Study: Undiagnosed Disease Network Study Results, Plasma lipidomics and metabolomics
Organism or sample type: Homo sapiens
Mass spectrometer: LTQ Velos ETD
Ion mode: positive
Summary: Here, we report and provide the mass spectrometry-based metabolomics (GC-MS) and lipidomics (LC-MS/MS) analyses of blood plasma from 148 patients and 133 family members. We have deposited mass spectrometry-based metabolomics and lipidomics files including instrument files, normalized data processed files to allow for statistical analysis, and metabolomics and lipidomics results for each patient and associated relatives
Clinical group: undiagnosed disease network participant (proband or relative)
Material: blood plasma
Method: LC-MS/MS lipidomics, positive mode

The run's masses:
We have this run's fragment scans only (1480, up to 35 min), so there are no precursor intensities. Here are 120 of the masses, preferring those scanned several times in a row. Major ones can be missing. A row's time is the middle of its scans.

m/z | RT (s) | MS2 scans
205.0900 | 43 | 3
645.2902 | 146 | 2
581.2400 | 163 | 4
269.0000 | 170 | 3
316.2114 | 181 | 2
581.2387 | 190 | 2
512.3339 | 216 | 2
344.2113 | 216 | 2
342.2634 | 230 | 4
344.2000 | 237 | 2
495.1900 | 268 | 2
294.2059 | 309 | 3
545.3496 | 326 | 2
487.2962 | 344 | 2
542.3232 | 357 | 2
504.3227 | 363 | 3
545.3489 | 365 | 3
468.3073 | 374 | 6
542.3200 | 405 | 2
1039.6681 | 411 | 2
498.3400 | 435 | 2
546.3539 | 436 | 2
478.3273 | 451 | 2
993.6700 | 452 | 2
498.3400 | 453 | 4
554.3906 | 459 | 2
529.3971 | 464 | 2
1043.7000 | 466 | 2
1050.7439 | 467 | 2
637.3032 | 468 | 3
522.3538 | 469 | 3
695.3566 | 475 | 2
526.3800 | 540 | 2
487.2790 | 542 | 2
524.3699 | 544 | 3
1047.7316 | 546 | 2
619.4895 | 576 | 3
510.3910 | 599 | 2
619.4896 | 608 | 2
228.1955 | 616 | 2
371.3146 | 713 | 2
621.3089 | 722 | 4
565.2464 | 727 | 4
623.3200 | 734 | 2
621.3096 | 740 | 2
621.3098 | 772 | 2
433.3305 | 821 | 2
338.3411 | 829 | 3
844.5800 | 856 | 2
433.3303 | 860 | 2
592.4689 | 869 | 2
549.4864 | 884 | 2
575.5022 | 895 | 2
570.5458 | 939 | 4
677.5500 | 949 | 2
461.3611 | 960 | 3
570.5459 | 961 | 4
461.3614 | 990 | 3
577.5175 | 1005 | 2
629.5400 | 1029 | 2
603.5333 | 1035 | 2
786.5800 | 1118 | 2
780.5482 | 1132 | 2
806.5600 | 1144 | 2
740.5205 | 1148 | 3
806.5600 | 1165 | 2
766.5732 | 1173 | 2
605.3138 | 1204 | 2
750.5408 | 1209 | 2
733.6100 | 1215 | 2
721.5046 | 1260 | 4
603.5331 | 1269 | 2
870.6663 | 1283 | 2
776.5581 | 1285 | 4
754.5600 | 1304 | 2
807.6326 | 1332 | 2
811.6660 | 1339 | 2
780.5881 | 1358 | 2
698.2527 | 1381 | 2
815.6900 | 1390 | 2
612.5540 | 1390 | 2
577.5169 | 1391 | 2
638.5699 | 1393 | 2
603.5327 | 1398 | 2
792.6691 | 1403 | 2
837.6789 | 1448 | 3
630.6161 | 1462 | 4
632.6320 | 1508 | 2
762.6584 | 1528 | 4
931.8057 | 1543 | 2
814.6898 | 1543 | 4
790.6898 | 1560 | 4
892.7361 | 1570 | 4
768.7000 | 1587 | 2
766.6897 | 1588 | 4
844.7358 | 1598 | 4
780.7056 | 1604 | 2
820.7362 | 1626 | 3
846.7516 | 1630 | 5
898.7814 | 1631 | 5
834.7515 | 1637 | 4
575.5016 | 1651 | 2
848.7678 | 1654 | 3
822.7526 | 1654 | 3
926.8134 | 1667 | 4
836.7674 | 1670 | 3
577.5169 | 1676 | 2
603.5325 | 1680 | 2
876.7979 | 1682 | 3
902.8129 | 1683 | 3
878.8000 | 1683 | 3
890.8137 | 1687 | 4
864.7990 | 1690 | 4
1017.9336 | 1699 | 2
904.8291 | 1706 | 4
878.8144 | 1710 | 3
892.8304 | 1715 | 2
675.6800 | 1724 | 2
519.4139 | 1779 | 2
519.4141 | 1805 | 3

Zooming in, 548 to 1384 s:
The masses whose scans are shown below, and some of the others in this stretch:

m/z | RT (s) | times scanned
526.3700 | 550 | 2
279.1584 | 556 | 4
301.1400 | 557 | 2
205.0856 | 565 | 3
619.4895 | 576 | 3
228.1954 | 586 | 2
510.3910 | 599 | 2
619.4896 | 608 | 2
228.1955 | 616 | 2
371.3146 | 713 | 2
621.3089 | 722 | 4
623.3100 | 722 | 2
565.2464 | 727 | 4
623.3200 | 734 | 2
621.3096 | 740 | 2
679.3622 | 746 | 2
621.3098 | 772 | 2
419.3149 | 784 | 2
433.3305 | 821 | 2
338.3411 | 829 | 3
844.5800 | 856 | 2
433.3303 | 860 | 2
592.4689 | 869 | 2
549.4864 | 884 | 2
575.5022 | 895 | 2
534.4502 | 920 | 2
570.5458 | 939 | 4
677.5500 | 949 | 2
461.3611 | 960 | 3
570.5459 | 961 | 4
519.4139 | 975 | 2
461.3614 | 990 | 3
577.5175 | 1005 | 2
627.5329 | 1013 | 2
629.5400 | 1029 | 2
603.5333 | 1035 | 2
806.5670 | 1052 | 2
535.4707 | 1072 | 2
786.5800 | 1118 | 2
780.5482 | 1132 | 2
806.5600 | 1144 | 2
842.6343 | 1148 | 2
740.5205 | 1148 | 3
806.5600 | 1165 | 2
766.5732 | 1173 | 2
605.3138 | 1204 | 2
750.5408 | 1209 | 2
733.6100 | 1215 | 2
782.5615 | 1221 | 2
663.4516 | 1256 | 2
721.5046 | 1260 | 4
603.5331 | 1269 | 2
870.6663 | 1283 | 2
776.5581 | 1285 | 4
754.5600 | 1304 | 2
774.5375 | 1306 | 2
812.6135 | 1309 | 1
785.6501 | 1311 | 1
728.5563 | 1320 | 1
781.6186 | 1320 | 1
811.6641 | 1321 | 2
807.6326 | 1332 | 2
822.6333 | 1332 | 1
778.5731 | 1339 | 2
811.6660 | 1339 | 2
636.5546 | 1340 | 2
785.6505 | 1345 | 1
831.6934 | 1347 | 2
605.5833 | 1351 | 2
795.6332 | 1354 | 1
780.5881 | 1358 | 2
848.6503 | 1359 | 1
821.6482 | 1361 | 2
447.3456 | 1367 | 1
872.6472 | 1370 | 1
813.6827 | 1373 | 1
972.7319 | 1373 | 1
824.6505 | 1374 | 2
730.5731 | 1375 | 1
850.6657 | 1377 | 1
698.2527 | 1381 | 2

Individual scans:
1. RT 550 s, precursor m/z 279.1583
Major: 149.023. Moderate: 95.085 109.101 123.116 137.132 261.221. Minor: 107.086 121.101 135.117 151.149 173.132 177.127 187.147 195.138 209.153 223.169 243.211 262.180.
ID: C16H23O4+; most likely C16H22O4 as [M+H]+. No structure assigned. Confidence 0.98. Class: Benzene and substituted derivatives.
Assigned peaks:
95.085 = C7H11+
109.101 = C8H13+
121.101 = C9H13+
123.116 = C9H15+
135.117 = C10H15+
137.132 = C10H17+
149.023 = C8H5O3+
151.149 = C11H19+
173.132 = C13H17+
195.138 = C12H19O2+ (C4H4O2 lost)
209.153 = C13H21O2+ (C3H2O2 lost)

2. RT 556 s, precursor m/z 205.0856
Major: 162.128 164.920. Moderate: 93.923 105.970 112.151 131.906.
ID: Ion formula probably C12H13O3+. This scan alone may not settle the call.

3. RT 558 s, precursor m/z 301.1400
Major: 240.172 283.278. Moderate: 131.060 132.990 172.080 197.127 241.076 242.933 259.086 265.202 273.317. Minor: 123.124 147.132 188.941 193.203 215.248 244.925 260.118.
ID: Ion formula probably C16H22NaO4+. This scan alone may not settle the call. Much of the strong signal is not assigned to this ion.

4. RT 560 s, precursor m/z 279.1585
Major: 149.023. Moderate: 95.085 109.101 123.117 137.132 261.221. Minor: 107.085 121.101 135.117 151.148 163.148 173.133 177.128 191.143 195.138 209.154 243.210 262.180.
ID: C16H23O4+; most likely C16H22O4 as [M+H]+. No structure assigned. This scan alone may not settle the call. Confidence 0.93.
Assigned peaks:
95.085 = C7H11+
109.101 = C8H13+
121.101 = C9H13+
123.117 = C9H15+
135.117 = C10H15+
137.132 = C10H17+
149.023 = C8H5O3+
151.148 = C11H19+
173.133 = C13H17+
195.138 = C12H19O2+ (C4H4O2 lost)
209.154 = C13H21O2+ (C3H2O2 lost)
Chance of each structure for C16H22O4 [M+H]+:
Dibutyl phthalate, CCCCOC(=O)c1ccccc1C(=O)OCCCC 15%
Octyl hydrogen phthalate, CCCCCCCCOC(=O)c1ccccc1C(=O)O 3%
Diisobutyl phthalate, CC(C)COC(=O)c1ccccc1C(=O)OCC(C)C 3%
Dibutyl terephthalate, CCCCOC(=O)c1ccc(C(=O)OCCCC)cc1 3%
none of these 76%

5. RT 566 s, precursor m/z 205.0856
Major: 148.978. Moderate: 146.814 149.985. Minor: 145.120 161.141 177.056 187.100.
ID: Ion formula probably C12H13O3+. This scan alone may not settle the call. Much of the strong signal is not assigned to this ion.

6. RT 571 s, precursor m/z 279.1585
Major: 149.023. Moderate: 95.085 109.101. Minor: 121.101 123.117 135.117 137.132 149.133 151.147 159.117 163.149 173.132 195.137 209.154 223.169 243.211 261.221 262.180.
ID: C16H23O4+; most likely C16H22O4 as [M+H]+. No structure assigned. Confidence 0.93. Class: Benzene and substituted derivatives.
Assigned peaks:
95.085 = C7H11+
109.101 = C8H13+
123.117 = C9H15+
137.132 = C10H17+
149.023 = C8H5O3+
173.132 = C13H17+

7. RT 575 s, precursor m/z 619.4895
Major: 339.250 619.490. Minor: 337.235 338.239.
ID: Ion formula probably C36H68NaO6+. This scan alone may not settle the call. Confidence 0.71.
Assigned peaks:
337.235 = C18H34NaO4+
339.250 = C18H36NaO4+
619.490 = C36H68NaO6+ precursor

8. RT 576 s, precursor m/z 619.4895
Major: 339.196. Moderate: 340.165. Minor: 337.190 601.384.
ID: Ion formula probably C36H68NaO6+. This scan alone may not settle the call.

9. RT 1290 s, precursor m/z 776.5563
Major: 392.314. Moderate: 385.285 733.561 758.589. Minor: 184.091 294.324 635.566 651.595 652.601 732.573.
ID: Ion formula C45H79NO7P+; adduct and structure open. This scan alone may not settle the call.

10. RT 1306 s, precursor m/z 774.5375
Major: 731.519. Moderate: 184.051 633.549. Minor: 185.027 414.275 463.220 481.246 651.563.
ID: Ion formula probably C43H78NNaO7P+. This scan alone may not settle the call.

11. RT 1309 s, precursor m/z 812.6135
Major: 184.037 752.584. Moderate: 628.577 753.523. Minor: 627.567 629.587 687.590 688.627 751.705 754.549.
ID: Ion formula probably C46H87NO8P+. This scan alone may not settle the call. Much of the strong signal is not assigned to this ion.

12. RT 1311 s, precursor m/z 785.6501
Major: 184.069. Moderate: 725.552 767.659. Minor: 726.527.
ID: Ion formula C45H90N2O6P+; adduct and structure open.

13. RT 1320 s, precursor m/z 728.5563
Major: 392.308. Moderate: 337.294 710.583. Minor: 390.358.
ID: Ion formula probably C41H79NO7P+. Confidence 0.61.

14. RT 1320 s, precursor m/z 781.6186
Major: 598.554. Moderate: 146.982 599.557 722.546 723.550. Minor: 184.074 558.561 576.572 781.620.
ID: C43H87N2NaO6P+; most likely C43H87N2O6P as [M+Na]+. No structure assigned. Confidence 0.90. Class: Sphingolipids.
Assigned peaks:
146.982 = C2H5NaO4P+
722.546 = C40H78NNaO6P+ (C3H9N lost)
781.620 = C43H87N2NaO6P+ precursor

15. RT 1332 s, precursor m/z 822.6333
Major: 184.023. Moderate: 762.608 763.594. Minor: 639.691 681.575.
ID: Ion formula probably C48H89NO7P+. This scan alone may not settle the call.

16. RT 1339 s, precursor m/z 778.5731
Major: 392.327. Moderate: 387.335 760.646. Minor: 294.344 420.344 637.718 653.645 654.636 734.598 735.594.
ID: Ion formula C45H81NO7P+; adduct and structure open. Confidence 0.98. Class: Glycerophospholipids. This scan alone may not settle the call.
Assigned peaks:
392.327 = C25H44O3+•

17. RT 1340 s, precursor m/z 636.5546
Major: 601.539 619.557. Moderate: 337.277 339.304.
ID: Ion formula probably C39H74NO5+.

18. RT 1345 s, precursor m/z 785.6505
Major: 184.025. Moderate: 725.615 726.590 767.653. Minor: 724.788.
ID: Ion formula probably C45H90N2O6P+. This scan alone may not settle the call.

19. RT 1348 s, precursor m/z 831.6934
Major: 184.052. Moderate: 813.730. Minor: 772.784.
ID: C47H96N2O7P+; most likely C47H95N2O7P as [M+H]+. No structure assigned. This scan alone may not settle the call. Confidence 0.79.

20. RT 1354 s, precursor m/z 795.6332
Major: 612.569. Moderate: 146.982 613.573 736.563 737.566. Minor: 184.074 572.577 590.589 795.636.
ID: C44H89N2NaO6P+; most likely C44H89N2O6P as [M+Na]+. No structure assigned. Confidence 0.78. Class: Sphingolipids.
Assigned peaks:
146.982 = C2H5NaO4P+
736.563 = C41H80NNaO6P+ (C3H9N lost)
795.636 = C44H89N2NaO6P+ precursor

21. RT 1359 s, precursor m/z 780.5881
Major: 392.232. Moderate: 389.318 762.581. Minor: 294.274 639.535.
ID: Tentatively the lipid PE O-40:5 (C45H82NO7P, [M+H]+). Confidence 0.60.
Assigned peaks:
389.318 = C22H46O3P+
762.581 = C45H81NO6P+ (H2O lost)

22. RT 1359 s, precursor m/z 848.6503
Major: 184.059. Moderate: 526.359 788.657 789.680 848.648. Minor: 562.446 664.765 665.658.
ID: Ion formula C50H91NO7P+; adduct and structure open. This scan alone may not settle the call.

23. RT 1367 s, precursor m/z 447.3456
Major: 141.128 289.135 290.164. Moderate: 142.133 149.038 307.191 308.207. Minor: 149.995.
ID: Ion formula probably C28H47O4+. Much of the strong signal is not assigned to this ion.

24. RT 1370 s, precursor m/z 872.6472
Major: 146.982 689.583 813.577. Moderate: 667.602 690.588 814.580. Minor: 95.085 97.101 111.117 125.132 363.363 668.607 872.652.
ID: C50H92NNaO7P+; most likely C50H92NO7P as [M+Na]+. No structure assigned. Confidence 0.95. Class: Glycerophospholipids.
Assigned peaks:
97.101 = C7H13+
111.117 = C8H15+
146.982 = C2H5NaO4P+
813.577 = C47H83NaO7P+ (C3H9N lost)
872.652 = C50H92NNaO7P+ precursor

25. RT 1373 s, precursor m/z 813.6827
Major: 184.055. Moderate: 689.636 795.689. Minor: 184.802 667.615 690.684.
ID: Ion formula probably C47H94N2O6P+. This scan alone may not settle the call. Much of the strong signal is not assigned to this ion.

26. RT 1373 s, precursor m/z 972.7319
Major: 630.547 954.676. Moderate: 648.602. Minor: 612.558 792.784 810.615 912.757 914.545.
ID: Ion formula C54H102NO13+; adduct and structure open. This scan alone may not settle the call.

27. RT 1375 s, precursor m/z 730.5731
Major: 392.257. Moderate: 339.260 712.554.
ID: Ion formula probably C41H81NO7P+. Confidence 0.61.
Assigned peaks:
392.257 = C19H39NO5P+

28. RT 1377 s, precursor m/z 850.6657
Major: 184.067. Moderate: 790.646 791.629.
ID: Ion formula probably C50H93NO7P+. Much of the strong signal is not assigned to this ion.

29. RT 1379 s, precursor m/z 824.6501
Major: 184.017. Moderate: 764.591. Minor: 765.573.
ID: Ion formula probably C48H91NO7P+. This scan alone may not settle the call.

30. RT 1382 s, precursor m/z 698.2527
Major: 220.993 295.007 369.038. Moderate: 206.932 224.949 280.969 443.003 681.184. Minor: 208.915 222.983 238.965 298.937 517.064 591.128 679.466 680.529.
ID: Reads as siloxane background ion. This scan alone may not settle the call. Confidence 0.93.

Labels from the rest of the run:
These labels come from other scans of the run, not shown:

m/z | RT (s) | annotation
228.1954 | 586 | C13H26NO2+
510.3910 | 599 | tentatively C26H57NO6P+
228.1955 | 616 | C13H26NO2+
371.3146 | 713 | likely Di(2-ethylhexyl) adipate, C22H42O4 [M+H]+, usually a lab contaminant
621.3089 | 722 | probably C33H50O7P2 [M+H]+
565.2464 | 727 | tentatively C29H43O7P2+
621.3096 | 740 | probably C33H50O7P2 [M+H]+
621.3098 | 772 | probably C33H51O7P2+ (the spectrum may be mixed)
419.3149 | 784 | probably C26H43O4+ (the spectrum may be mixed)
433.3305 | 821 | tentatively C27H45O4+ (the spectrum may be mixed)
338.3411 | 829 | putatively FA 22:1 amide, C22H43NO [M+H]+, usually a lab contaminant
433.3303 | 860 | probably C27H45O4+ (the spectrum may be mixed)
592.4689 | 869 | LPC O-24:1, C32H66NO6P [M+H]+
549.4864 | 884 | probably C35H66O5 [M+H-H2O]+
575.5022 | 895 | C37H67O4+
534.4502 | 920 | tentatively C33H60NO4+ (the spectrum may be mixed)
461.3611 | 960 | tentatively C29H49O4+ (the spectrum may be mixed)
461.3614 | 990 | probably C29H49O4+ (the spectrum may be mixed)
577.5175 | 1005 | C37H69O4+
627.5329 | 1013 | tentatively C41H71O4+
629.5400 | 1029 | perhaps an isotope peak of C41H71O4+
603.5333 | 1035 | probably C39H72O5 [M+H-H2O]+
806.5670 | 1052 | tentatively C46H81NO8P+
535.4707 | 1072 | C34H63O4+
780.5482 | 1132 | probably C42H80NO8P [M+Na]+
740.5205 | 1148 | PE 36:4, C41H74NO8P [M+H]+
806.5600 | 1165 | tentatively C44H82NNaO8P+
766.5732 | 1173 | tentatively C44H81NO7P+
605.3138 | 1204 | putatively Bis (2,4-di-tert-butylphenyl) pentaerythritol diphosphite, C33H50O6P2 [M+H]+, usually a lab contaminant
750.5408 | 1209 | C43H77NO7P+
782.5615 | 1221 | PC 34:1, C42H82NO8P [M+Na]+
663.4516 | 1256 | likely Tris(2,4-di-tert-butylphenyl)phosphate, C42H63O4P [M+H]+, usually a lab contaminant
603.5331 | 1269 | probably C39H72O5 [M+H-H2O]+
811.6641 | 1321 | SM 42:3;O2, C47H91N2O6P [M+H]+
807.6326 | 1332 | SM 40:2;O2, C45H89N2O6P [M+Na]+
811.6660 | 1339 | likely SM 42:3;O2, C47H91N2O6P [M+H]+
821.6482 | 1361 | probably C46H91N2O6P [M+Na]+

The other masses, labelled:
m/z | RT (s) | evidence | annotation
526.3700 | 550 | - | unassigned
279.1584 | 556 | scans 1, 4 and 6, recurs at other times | probably C16H22O4 [M+H]+ (perhaps background, or a peak's tail)
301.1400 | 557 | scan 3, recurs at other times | tentatively C16H22NaO4+ (the spectrum may be mixed) (perhaps background, or a peak's tail)
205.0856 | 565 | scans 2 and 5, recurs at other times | tentatively C12H13O3+ (perhaps background, or a peak's tail)
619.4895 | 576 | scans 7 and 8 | tentatively C36H68NaO6+
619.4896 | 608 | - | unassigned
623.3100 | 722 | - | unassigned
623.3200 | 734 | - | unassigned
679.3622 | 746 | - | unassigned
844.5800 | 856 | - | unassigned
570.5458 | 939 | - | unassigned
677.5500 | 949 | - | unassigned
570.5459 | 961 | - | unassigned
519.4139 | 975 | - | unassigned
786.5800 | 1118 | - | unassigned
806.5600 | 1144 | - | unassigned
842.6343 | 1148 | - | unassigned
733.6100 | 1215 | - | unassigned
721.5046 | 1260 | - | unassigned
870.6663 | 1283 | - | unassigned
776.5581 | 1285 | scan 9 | probably C45H79NO7P+
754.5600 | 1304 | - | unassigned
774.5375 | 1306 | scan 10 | tentatively C43H78NNaO7P+
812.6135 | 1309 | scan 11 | tentatively C46H87NO8P+ (the spectrum may be mixed)
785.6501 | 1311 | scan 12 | probably C45H90N2O6P+
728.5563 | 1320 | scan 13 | tentatively C41H79NO7P+
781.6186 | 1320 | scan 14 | probably C43H87N2O6P [M+Na]+
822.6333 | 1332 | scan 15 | tentatively C48H89NO7P+
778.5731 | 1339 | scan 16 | probably C45H81NO7P+
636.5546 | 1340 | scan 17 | tentatively C39H74NO5+
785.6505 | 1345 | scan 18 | tentatively C45H90N2O6P+
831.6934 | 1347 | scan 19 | probably C47H95N2O7P [M+H]+
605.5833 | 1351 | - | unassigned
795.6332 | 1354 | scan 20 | probably C44H89N2O6P [M+Na]+
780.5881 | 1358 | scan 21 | tentatively PE O-40:5, C45H82NO7P [M+H]+
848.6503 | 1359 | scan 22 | probably C50H91NO7P+
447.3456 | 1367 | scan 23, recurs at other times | tentatively C28H47O4+ (the spectrum may be mixed) (perhaps background, or a peak's tail)
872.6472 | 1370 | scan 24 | probably C50H92NO7P [M+Na]+
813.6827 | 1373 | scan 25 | tentatively C47H94N2O6P+ (the spectrum may be mixed)
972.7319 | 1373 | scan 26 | probably C54H102NO13+
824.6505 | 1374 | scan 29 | tentatively C48H91NO7P+
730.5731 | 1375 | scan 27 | tentatively C41H81NO7P+
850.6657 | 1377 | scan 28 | tentatively C50H93NO7P+ (the spectrum may be mixed)
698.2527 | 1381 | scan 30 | probably a siloxane background ion